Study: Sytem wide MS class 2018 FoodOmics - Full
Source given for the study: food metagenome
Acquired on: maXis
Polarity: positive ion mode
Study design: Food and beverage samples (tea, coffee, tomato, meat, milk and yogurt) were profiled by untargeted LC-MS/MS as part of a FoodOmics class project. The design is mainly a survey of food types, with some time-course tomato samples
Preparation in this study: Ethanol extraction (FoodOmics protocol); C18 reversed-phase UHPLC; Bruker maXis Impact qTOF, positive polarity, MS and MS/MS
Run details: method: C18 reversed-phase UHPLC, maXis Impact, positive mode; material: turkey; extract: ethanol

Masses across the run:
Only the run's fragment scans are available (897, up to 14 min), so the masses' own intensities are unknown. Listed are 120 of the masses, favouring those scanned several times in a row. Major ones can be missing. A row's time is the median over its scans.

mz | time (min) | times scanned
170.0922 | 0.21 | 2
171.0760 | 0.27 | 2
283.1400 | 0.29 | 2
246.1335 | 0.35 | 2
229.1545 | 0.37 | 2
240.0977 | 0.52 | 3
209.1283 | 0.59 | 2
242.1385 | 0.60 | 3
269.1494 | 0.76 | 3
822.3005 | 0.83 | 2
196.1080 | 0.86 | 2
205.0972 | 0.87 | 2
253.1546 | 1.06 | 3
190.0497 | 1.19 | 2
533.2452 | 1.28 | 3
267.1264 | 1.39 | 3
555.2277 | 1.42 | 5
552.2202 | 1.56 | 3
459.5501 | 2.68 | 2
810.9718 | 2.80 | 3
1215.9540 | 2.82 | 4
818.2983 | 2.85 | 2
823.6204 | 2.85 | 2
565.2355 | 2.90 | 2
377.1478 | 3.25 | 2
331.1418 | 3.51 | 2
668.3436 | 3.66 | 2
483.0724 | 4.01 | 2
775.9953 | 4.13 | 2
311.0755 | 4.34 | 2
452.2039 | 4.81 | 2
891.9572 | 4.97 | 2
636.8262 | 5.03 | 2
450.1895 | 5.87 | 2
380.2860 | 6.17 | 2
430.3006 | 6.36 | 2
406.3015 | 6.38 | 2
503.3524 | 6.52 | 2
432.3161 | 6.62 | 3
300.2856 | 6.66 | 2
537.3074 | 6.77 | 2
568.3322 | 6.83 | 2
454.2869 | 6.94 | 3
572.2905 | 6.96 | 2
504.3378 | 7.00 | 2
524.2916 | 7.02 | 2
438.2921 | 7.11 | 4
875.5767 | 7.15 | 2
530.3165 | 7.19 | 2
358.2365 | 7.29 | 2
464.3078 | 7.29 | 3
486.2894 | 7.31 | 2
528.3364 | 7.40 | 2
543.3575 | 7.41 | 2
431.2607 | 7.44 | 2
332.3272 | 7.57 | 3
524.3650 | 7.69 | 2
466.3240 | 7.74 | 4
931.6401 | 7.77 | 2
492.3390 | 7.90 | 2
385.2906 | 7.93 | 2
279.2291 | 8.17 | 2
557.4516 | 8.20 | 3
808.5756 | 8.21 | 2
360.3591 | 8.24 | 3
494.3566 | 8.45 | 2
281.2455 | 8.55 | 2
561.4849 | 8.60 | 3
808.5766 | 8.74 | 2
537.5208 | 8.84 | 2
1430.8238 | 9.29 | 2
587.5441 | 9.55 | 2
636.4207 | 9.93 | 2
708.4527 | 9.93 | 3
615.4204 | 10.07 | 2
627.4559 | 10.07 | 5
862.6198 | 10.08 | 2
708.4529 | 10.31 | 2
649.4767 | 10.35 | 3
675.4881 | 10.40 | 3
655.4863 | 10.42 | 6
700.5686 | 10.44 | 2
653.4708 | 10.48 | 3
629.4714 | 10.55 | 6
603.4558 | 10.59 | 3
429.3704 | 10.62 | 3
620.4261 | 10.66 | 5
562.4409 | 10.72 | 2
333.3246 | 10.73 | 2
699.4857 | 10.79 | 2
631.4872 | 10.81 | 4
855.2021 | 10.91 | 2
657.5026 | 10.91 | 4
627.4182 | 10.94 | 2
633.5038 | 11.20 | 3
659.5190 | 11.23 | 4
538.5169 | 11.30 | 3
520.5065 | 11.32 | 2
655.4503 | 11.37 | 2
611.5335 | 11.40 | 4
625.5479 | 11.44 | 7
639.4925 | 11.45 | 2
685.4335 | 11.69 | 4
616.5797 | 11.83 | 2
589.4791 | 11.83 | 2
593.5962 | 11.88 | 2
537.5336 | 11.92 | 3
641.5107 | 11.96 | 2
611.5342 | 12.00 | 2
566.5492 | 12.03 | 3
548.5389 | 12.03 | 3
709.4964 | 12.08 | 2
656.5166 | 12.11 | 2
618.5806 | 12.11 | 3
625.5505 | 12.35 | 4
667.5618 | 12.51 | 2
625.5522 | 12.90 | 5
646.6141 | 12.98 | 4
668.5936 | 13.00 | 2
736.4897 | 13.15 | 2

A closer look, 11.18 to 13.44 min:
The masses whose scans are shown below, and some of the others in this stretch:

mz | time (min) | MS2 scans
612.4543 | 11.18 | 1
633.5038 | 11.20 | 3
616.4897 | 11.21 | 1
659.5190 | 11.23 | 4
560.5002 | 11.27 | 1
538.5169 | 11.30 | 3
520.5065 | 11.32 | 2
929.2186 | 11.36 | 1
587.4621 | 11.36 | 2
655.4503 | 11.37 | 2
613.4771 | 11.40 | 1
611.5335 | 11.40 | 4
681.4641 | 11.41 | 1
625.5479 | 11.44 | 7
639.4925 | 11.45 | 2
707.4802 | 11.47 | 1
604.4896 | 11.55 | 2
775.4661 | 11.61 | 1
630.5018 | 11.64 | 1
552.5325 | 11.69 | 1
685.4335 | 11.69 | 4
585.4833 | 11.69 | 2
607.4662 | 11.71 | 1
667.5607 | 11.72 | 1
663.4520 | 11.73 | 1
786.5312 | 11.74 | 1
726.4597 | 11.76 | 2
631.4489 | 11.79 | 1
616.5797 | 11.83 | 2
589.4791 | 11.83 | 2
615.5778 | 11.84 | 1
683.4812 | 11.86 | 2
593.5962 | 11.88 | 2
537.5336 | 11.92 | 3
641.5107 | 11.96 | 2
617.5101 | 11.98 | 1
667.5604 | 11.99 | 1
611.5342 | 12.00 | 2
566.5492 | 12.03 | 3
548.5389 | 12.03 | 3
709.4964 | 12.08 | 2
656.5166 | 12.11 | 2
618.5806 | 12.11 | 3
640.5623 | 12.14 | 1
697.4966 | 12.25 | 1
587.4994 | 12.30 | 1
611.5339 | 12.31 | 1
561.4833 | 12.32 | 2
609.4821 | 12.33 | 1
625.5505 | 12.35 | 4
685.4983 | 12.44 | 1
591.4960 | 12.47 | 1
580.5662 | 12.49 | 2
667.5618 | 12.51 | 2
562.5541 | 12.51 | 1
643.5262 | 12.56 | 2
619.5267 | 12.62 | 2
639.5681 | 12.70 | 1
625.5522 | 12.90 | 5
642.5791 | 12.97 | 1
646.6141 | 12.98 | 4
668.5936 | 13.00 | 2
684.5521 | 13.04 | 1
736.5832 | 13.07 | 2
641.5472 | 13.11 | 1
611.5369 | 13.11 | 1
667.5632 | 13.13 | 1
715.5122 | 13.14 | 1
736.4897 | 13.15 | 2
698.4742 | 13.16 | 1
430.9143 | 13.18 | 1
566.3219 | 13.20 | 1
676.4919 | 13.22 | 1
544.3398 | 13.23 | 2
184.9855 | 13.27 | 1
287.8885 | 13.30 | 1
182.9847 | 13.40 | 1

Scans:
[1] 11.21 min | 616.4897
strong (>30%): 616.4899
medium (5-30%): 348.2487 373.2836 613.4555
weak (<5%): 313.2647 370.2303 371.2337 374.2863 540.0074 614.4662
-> The ion is C36H67NNaO5+. Another ion of the same compound would help confirm this.

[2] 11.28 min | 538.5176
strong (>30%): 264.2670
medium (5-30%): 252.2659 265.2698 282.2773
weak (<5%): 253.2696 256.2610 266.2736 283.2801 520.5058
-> Fragments are those of a ceramide. Mass fits Cer 18:1;O2/16:0, C34H67NO3, as [M+H]+. Double-bond positions are not determined.
Annotated peaks: 252.2659: C17H34N+; 264.2670: C18H34N+; 282.2773: C18H36NO+

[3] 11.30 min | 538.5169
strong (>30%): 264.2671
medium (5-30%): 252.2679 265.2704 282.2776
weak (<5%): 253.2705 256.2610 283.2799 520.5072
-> ceramide; Cer 18:1;O2/16:0; C34H67NO3; [M+H]+. Double-bond positions are not determined.
Annotated peaks: 252.2679: C17H34N+; 264.2671: C18H34N+; 282.2776: C18H36NO+

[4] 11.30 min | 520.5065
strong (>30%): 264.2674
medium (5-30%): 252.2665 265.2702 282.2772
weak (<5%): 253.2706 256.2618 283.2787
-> Appears at about the same time as scan 2, and the two masses fit one molecule, C34H67NO3, as [M+H]+ there and [M+H-H2O]+ here. The fragments point to ceramide: Cer 18:1;O2/16:0, C34H67NO3, [M+H-H2O]+.
Annotated peaks: 252.2665: C17H34N+; 264.2674: C18H34N+; 282.2772: C18H36NO+

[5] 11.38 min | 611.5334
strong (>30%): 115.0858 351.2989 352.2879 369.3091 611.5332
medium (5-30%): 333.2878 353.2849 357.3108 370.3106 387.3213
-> C36H71N2O5+; most likely C36H70N2O5 as [M+H]+. No structure assigned.
Ranked candidates for C36H70N2O5 [M+H]+: CCCCCCCCCCCCCC(CC(=O)NC(CCCN)C(=O)O)OC(=O)CCCCCCCCCCCC(C)C (in silico) (0.08); CCCCCCCCCCCCCCC(=O)OC(CCCCCCCCCCCCC)CC(=O)NC(CCCN)C(=O)O (in silico) (0.03); CC(C)CCCCCCCCCCCC(=O)OC(CCCCCCCCCCC(C)C)CC(=O)NC(CCCN)C(=O)O (in silico) (0.03); none of these (0.86)
Annotated peaks: 115.0858: C5H11N2O+; 333.2878: C21H37N2O+; 351.2989: C21H39N2O2+; 357.3108: C20H41N2O3+; 369.3091: C21H41N2O3+; 387.3213: C21H43N2O4+; 611.5332: C36H71N2O5+ (precursor)

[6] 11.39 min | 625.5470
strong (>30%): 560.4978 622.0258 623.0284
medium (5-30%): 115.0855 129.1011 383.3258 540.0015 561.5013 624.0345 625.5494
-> The ion is C37H73N2O5+. A better scan would help confirm this.

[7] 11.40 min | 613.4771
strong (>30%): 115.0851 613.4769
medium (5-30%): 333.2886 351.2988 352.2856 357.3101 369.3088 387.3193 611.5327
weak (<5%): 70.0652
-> Low-mass fragments fit 115.0851 C5H11N2O+, 70.0652 C4H8N+. No formula scored well. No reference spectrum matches.

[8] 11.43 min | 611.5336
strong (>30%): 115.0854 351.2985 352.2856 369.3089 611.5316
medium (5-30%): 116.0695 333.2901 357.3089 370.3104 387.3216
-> C36H71N2O5+; most likely C36H70N2O5 as [M+H]+. No structure assigned. Likely class: Carboxylic acids and derivatives.
Ranked candidates for C36H70N2O5 [M+H]+: CCCCCCCCCCCCCC(CC(=O)NC(CCCN)C(=O)O)OC(=O)CCCCCCCCCCCC(C)C (in silico) (0.08); CCCCCCCCCCCCCCC(=O)OC(CCCCCCCCCCCCC)CC(=O)NC(CCCN)C(=O)O (in silico) (0.03); CC(C)CCCCCCCCCCCC(=O)OC(CCCCCCCCCCC(C)C)CC(=O)NC(CCCN)C(=O)O (in silico) (0.03); none of these (0.86)
Annotated peaks: 115.0854: C5H11N2O+; 116.0695: C5H10NO2+; 333.2901: C21H37N2O+; 351.2985: C21H39N2O2+; 357.3089: C20H41N2O3+; 369.3089: C21H41N2O3+; 387.3216: C21H43N2O4+; 611.5316: C36H71N2O5+ (precursor)

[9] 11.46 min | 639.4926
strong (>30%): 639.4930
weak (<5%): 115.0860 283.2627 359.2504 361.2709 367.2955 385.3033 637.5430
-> Low-mass fragments fit 115.0860 C5H11N2O+. Candidate ion formulas, none certain: C36H67N2O7+, score 0.09. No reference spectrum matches.

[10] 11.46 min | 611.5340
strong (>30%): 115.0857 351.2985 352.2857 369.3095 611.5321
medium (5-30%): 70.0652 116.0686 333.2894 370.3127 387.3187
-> C36H71N2O5+; most likely C36H70N2O5 as [M+H]+. No structure assigned.
Ranked candidates for C36H70N2O5 [M+H]+: CCCCCCCCCCCCCC(CC(=O)NC(CCCN)C(=O)O)OC(=O)CCCCCCCCCCCC(C)C (in silico) (0.08); CCCCCCCCCCCCCCC(=O)OC(CCCCCCCCCCCCC)CC(=O)NC(CCCN)C(=O)O (in silico) (0.03); CC(C)CCCCCCCCCCCC(=O)OC(CCCCCCCCCCC(C)C)CC(=O)NC(CCCN)C(=O)O (in silico) (0.03); none of these (0.86)
Annotated peaks: 70.0652: C4H8N+; 115.0857: C5H11N2O+; 116.0686: C5H10NO2+; 333.2894: C21H37N2O+; 351.2985: C21H39N2O2+; 369.3095: C21H41N2O3+; 387.3187: C21H43N2O4+; 611.5321: C36H71N2O5+ (precursor)

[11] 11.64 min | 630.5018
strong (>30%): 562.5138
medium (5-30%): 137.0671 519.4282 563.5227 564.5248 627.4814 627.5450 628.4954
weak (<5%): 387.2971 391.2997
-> The ion is C37H69NNaO5+. Another ion of the same compound would help confirm this.

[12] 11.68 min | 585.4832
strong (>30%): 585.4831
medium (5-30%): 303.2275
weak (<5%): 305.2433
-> C36H66NaO4+; most likely C36H66O4 as [M+Na]+. No structure assigned. Likely class: Fatty Acyls.
Ranked candidates for C36H66O4 [M+Na]+: FAHFA 36:2, CCCCCCCCC=CCCCCCCCC(=O)OC(C=CCCCCCCCC)CCCCCCC(=O)O (0.10); 12-[(9Z,12Z)-octadeca-9,12-dienoyl]oxyoctadecanoic acid, CCCCCC=CCC=CCCCCCCCC(=O)OC(CCCCCC)CCCCCCCCCCC(=O)O (0.10); 10-[(9Z,12Z)-octadeca-9,12-dienoyl]oxyoctadecanoic acid, CCCCCC=CCC=CCCCCCCCC(=O)OC(CCCCCCCC)CCCCCCCCC(=O)O (0.06); [(Z)-octadec-9-enoyl] (Z)-octadec-9-eneperoxoate, CCCCCCCCC=CCCCCCCCC(=O)OOC(=O)CCCCCCCC=CCCCCCCCC (0.05); 11-[(9Z,12Z)-octadeca-9,12-dienoyl]oxyoctadecanoic acid, CCCCCC=CCC=CCCCCCCCC(=O)OC(CCCCCCC)CCCCCCCCCC(=O)O (0.04); none of these (0.65)

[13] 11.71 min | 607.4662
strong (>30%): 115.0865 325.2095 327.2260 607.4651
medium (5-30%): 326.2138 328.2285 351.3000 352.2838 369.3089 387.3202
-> Appears at about the same time as scan 12, and together they fit one molecule, C36H66O4, as [M+Na]+ there and [M+2Na-H]+ here. Going by this scan only: Low-mass fragments fit 115.0865 C5H11N2O+. Candidate ion formulas, none certain: C35H63N2O6+, score 0.12. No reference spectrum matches.

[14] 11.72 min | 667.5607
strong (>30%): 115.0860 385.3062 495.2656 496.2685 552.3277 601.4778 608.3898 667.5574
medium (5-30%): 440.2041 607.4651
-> Low-mass fragments fit 115.0860 C5H11N2O+. No formula scored well. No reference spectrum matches.

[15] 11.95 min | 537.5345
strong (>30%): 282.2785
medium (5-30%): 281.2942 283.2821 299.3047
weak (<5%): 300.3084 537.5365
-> Tentatively N-[2-(hexadecanoylamino)ethyl]hexadecanamide, CCCCCCCCCCCCCCCC(=O)NCCNC(=O)CCCCCCCCCCCCCCC or a related isomer (C34H68N2O2, [M+H]+). Likely class: Fatty Acyls.
Annotated peaks: 281.2942: C18H37N2+; 282.2785: C18H36NO+; 299.3047: C18H39N2O+; 537.5365: C34H69N2O2+ (precursor)

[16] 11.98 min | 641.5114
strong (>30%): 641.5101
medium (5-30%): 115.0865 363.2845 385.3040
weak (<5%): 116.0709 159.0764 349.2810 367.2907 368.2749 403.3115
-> Low-mass fragments fit 116.0709 C5H10NO2+, 115.0865 C5H11N2O+. No formula scored well. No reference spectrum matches.

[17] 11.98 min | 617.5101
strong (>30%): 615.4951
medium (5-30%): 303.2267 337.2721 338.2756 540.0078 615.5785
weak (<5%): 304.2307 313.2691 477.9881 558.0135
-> Candidate ion formulas, none certain: C39H69O5+, score 0.50. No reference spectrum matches.

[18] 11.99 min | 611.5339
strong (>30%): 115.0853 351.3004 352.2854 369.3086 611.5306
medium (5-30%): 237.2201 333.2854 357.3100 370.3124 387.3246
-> C36H71N2O5+; most likely C36H70N2O5 as [M+H]+. No structure assigned.
Ranked candidates for C36H70N2O5 [M+H]+: CCCCCCCCCCCCCC(CC(=O)NC(CCCN)C(=O)O)OC(=O)CCCCCCCCCCCC(C)C (in silico) (0.08); CCCCCCCCCCCCCCC(=O)OC(CCCCCCCCCCCCC)CC(=O)NC(CCCN)C(=O)O (in silico) (0.03); CC(C)CCCCCCCCCCCC(=O)OC(CCCCCCCCCCC(C)C)CC(=O)NC(CCCN)C(=O)O (in silico) (0.03); none of these (0.86)
Annotated peaks: 115.0853: C5H11N2O+; 237.2201: C16H29O+; 333.2854: C21H37N2O+; 351.3004: C21H39N2O2+; 357.3100: C20H41N2O3+; 369.3086: C21H41N2O3+; 611.5306: C36H71N2O5+ (precursor)

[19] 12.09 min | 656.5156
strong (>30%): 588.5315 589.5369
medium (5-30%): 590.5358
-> Reads as inorganic or metal-containing ion.

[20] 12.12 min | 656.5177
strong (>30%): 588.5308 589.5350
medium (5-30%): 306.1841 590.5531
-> Reads as inorganic or metal-containing ion. A better scan would help confirm this.

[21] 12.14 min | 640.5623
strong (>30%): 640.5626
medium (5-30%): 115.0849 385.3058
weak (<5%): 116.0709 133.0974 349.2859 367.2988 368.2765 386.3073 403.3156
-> The ion is C40H75NNaO3+. Another ion of the same compound would help confirm this.

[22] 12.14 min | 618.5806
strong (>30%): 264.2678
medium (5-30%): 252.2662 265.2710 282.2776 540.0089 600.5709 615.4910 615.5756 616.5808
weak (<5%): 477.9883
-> Cer 18:1;O2/22:2, C40H75NO3, [M+H]+; ceramide by its class-specific fragments. Double-bond positions are not determined.
Annotated peaks: 252.2662: C17H34N+; 264.2678: C18H34N+; 282.2776: C18H36NO+; 600.5709: C40H74NO2+ (H2O lost)

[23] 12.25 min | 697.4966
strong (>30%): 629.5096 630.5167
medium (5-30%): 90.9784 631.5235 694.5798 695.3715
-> Reads as inorganic or metal-containing ion.

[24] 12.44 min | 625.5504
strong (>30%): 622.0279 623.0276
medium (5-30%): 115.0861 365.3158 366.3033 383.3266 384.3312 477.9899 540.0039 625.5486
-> The ion is C37H73N2O5+. A better scan would help confirm this. Some main peaks are unassigned, so the spectrum may be mixed.

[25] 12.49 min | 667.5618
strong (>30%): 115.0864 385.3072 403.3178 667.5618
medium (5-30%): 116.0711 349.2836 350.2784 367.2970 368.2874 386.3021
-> Low-mass fragments fit 116.0711 C5H10NO2+, 115.0864 C5H11N2O+. No formula scored well. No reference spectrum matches.

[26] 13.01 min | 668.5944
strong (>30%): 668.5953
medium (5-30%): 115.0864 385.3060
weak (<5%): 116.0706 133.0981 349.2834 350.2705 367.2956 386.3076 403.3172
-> The ion is C42H79NNaO3+. Another ion of the same compound would help confirm this.
Annotated peaks: 116.0706: C5H10NO2+; 385.3060: C24H42NaO2+; 668.5953: C42H79NNaO3+ (precursor)

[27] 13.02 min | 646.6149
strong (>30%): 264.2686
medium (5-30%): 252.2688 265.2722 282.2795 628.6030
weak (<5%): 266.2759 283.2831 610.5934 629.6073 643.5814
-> Tentatively the lipid Cer 42:3;O2 (C42H79NO3, [M+H]+).
Annotated peaks: 252.2688: C17H34N+; 264.2686: C18H34N+; 282.2795: C18H36NO+; 628.6030: C42H78NO2+ (H2O lost)

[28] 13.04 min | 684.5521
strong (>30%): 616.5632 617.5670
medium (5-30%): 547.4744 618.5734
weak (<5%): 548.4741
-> Reads as inorganic or metal-containing ion.

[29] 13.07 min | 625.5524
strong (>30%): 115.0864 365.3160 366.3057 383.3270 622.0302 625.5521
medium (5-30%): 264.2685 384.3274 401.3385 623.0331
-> C37H73N2O5+; most likely C37H72N2O5 as [M+H]+. No structure assigned. Likely class: Carboxylic acids and derivatives.
Ranked candidates for C37H72N2O5 [M+H]+: Ornithine-containing lipid, CC(C)CCCCCCCCCCCC(=O)OC(CCCCCCCCCCCC(C)C)CC(=O)NC(CCCN)C(=O)O (0.19); none of these (0.81)
Annotated peaks: 115.0864: C5H11N2O+; 264.2685: C18H34N+; 365.3160: C22H41N2O2+; 383.3270: C22H43N2O3+; 625.5521: C37H73N2O5+ (precursor)

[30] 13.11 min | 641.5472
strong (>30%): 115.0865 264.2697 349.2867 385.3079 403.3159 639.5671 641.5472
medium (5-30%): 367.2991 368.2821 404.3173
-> Low-mass fragments fit 115.0865 C5H11N2O+. No formula scored well. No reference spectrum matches.

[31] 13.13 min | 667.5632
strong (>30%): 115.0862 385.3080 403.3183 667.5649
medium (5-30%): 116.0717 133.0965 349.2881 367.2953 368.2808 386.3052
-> Low-mass fragments fit 115.0862 C5H11N2O+. No formula scored well. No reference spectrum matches.

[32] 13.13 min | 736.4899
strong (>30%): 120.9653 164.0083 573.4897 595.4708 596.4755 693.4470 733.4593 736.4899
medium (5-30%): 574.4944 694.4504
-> C39H72NNaO8P+; most likely C39H72NO8P as [M+Na]+. No structure assigned.

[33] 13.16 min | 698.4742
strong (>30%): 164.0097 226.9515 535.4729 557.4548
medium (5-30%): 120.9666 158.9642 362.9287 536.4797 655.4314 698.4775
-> The ion is C36H70NNaO8P+. Another ion of the same compound would help confirm this.
Annotated peaks: 120.9666: C2H2O4P+; 557.4548: C34H62NaO4+; 655.4314: C34H65NaO8P+ (C2H5N lost)

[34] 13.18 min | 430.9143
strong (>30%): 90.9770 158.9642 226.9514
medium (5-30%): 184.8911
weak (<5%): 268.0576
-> Reads as salt cluster ion.

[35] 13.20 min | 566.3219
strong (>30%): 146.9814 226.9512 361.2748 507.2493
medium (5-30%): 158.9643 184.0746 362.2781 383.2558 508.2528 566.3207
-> C28H50NNaO7P+; most likely C28H50NO7P as [M+Na]+. No structure assigned.

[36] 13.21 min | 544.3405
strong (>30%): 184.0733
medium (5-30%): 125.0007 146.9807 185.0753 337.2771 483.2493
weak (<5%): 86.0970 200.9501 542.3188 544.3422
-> Comes out with scan 35, and together they fit one molecule, C28H50NO7P, as [M+Na]+ there and [M+H]+ here. Probably LPC 20:4, C28H50NO7P, as [M+H]+.

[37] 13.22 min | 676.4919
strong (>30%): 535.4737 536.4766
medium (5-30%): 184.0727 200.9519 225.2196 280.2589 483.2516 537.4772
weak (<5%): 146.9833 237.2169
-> The ion is C36H71NO8P+.

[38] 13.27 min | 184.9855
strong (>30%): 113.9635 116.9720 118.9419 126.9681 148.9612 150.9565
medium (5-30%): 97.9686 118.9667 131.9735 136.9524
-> Reads as inorganic or metal-containing ion.

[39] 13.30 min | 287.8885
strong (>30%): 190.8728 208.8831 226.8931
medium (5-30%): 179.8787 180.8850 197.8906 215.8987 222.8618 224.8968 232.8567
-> Reads as inorganic or metal-containing ion.

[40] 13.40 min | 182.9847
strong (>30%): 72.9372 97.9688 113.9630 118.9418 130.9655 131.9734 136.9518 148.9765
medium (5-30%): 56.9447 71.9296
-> Reads as inorganic or metal-containing ion.

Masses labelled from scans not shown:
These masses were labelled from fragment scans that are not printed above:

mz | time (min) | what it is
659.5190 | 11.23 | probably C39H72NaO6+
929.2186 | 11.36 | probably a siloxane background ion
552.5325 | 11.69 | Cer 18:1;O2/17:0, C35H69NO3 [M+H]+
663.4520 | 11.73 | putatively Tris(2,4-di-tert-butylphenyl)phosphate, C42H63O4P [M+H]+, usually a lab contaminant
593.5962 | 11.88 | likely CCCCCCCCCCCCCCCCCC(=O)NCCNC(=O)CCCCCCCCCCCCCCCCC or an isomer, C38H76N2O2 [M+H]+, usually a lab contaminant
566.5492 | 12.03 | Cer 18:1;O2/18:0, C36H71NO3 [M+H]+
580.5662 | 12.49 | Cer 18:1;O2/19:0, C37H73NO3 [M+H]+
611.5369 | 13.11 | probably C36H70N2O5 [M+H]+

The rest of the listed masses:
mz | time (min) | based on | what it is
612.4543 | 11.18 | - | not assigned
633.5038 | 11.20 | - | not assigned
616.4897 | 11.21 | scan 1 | probably C36H67NNaO5+
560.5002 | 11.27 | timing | probably [M+Na]+ of the molecule that gives 538.5169 (Cer 18:1;O2/16:0)
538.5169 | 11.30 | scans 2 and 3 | Cer 18:1;O2/16:0, C34H67NO3 [M+H]+
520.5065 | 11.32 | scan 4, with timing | probably [M+H-H2O]+ of the molecule that gives 538.5169 (Cer 18:1;O2/16:0)
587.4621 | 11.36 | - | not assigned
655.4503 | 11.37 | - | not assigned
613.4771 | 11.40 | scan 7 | not assigned
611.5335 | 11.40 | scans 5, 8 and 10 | probably C36H70N2O5 [M+H]+
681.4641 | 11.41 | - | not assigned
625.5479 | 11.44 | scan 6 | probably C37H73N2O5+
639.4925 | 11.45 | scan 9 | not assigned
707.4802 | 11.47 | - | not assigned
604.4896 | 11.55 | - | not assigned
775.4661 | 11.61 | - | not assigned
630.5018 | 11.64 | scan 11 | probably C37H69NNaO5+
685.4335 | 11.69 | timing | probably [M+Na]+ of the molecule that gives 663.4520 (putatively Tris(2,4-di-tert-butylphenyl)phosphate), usually a lab contaminant
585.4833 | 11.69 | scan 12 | probably C36H66O4 [M+Na]+
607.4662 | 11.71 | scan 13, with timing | probably [M+2Na-H]+ of the molecule that gives 585.4833 (C36H66O4)
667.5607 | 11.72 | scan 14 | not assigned
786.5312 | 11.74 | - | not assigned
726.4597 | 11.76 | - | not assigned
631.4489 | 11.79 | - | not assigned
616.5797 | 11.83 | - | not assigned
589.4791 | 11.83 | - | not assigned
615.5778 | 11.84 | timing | probably [M+Na]+ of the molecule that gives 593.5962 (C38H76N2O2), usually a lab contaminant
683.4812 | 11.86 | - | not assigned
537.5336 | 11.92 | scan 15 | tentatively N-[2-(hexadecanoylamino)ethyl]hexadecanamide or an isomer, C34H68N2O2 [M+H]+, usually a lab contaminant
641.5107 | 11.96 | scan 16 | not assigned
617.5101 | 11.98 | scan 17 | not assigned
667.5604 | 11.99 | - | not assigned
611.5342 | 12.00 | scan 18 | probably C36H70N2O5 [M+H]+
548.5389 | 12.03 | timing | probably [M+H-H2O]+ of the molecule that gives 566.5492 (Cer 18:1;O2/18:0)
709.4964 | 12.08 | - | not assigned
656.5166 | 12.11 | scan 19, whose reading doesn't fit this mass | not assigned
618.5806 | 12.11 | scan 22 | Cer 18:1;O2/22:2, C40H75NO3 [M+H]+
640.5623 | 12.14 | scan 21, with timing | probably [M+Na]+ of the molecule that gives 618.5806 (Cer 18:1;O2/22:2)
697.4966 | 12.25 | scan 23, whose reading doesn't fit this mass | not assigned
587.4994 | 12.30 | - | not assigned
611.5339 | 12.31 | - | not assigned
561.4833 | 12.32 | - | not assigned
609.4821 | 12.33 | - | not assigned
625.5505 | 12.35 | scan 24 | probably C37H73N2O5+ (the spectrum may be mixed)
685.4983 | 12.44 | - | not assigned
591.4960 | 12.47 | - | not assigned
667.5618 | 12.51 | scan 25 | not assigned
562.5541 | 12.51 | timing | probably [M+H-H2O]+ of the molecule that gives 580.5662 (Cer 18:1;O2/19:0)
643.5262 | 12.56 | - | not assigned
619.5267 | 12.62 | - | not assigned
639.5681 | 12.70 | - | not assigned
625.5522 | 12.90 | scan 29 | probably C37H72N2O5 [M+H]+
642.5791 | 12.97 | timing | probably [M+NH4]+ of the molecule that gives 625.5522 (C37H72N2O5)
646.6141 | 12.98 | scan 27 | tentatively Cer 42:3;O2, C42H79NO3 [M+H]+
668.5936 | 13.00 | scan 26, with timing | probably [M+Na]+ of the molecule that gives 646.6141 (tentatively Cer 42:3;O2)
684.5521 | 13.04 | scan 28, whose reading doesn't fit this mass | not assigned
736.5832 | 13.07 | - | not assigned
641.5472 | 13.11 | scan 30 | not assigned
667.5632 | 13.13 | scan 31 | not assigned
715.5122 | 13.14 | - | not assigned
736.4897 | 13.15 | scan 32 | probably C39H72NO8P [M+Na]+
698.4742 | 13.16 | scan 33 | probably C36H70NNaO8P+
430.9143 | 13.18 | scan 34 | probably a salt cluster ion
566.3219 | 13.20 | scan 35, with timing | probably [M+Na]+ of the molecule that gives 544.3398 (likely LPC 20:4)
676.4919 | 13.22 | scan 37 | probably C36H71NO8P+
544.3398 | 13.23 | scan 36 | likely LPC 20:4, C28H50NO7P [M+H]+
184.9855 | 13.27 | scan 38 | probably an inorganic or metal-containing ion
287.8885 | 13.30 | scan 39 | probably an inorganic or metal-containing ion
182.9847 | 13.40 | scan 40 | probably an inorganic or metal-containing ion

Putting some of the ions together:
- At 11.30 min, 3 masses probably come from one molecule, Cer 18:1;O2/16:0 (C34H67NO3): 538.5169 [M+H]+, 560.5002 [M+Na]+ and 520.5065 [M+H-H2O]+.
- At 11.69 min, 2 masses probably come from one molecule, C36H66O4: 585.4833 [M+Na]+ and 607.4662 [M+2Na-H]+.
- At 11.73 min, 2 masses probably come from one molecule, putatively Tris(2,4-di-tert-butylphenyl)phosphate (C42H63O4P), usually a lab contaminant: 663.4520 [M+H]+ and 685.4335 [M+Na]+.
- At 11.88 min, 2 masses probably come from one molecule, likely CCCCCCCCCCCCCCCCCC(=O)NCCNC(=O)CCCCCCCCCCCCCCCCC or an isomer (C38H76N2O2), usually a lab contaminant: 593.5962 [M+H]+ and 615.5778 [M+Na]+.
- At 12.03 min, 2 masses probably come from one molecule, Cer 18:1;O2/18:0 (C36H71NO3): 566.5492 [M+H]+ and 548.5389 [M+H-H2O]+.
- At 12.11 min, 2 masses probably come from one molecule, Cer 18:1;O2/22:2 (C40H75NO3): 618.5806 [M+H]+ and 640.5623 [M+Na]+.
- At 12.49 min, 2 masses probably come from one molecule, Cer 18:1;O2/19:0 (C37H73NO3): 580.5662 [M+H]+ and 562.5541 [M+H-H2O]+.
- At 12.90 min, 2 masses probably come from one molecule, C37H72N2O5: 625.5522 [M+H]+ and 642.5791 [M+NH4]+.
- At 12.98 min, 2 masses probably come from one molecule, tentatively Cer 42:3;O2 (C42H79NO3): 646.6141 [M+H]+ and 668.5936 [M+Na]+.
- At 13.23 min, 2 masses probably come from one molecule, likely LPC 20:4 (C28H50NO7P): 544.3398 [M+H]+ and 566.3219 [M+Na]+.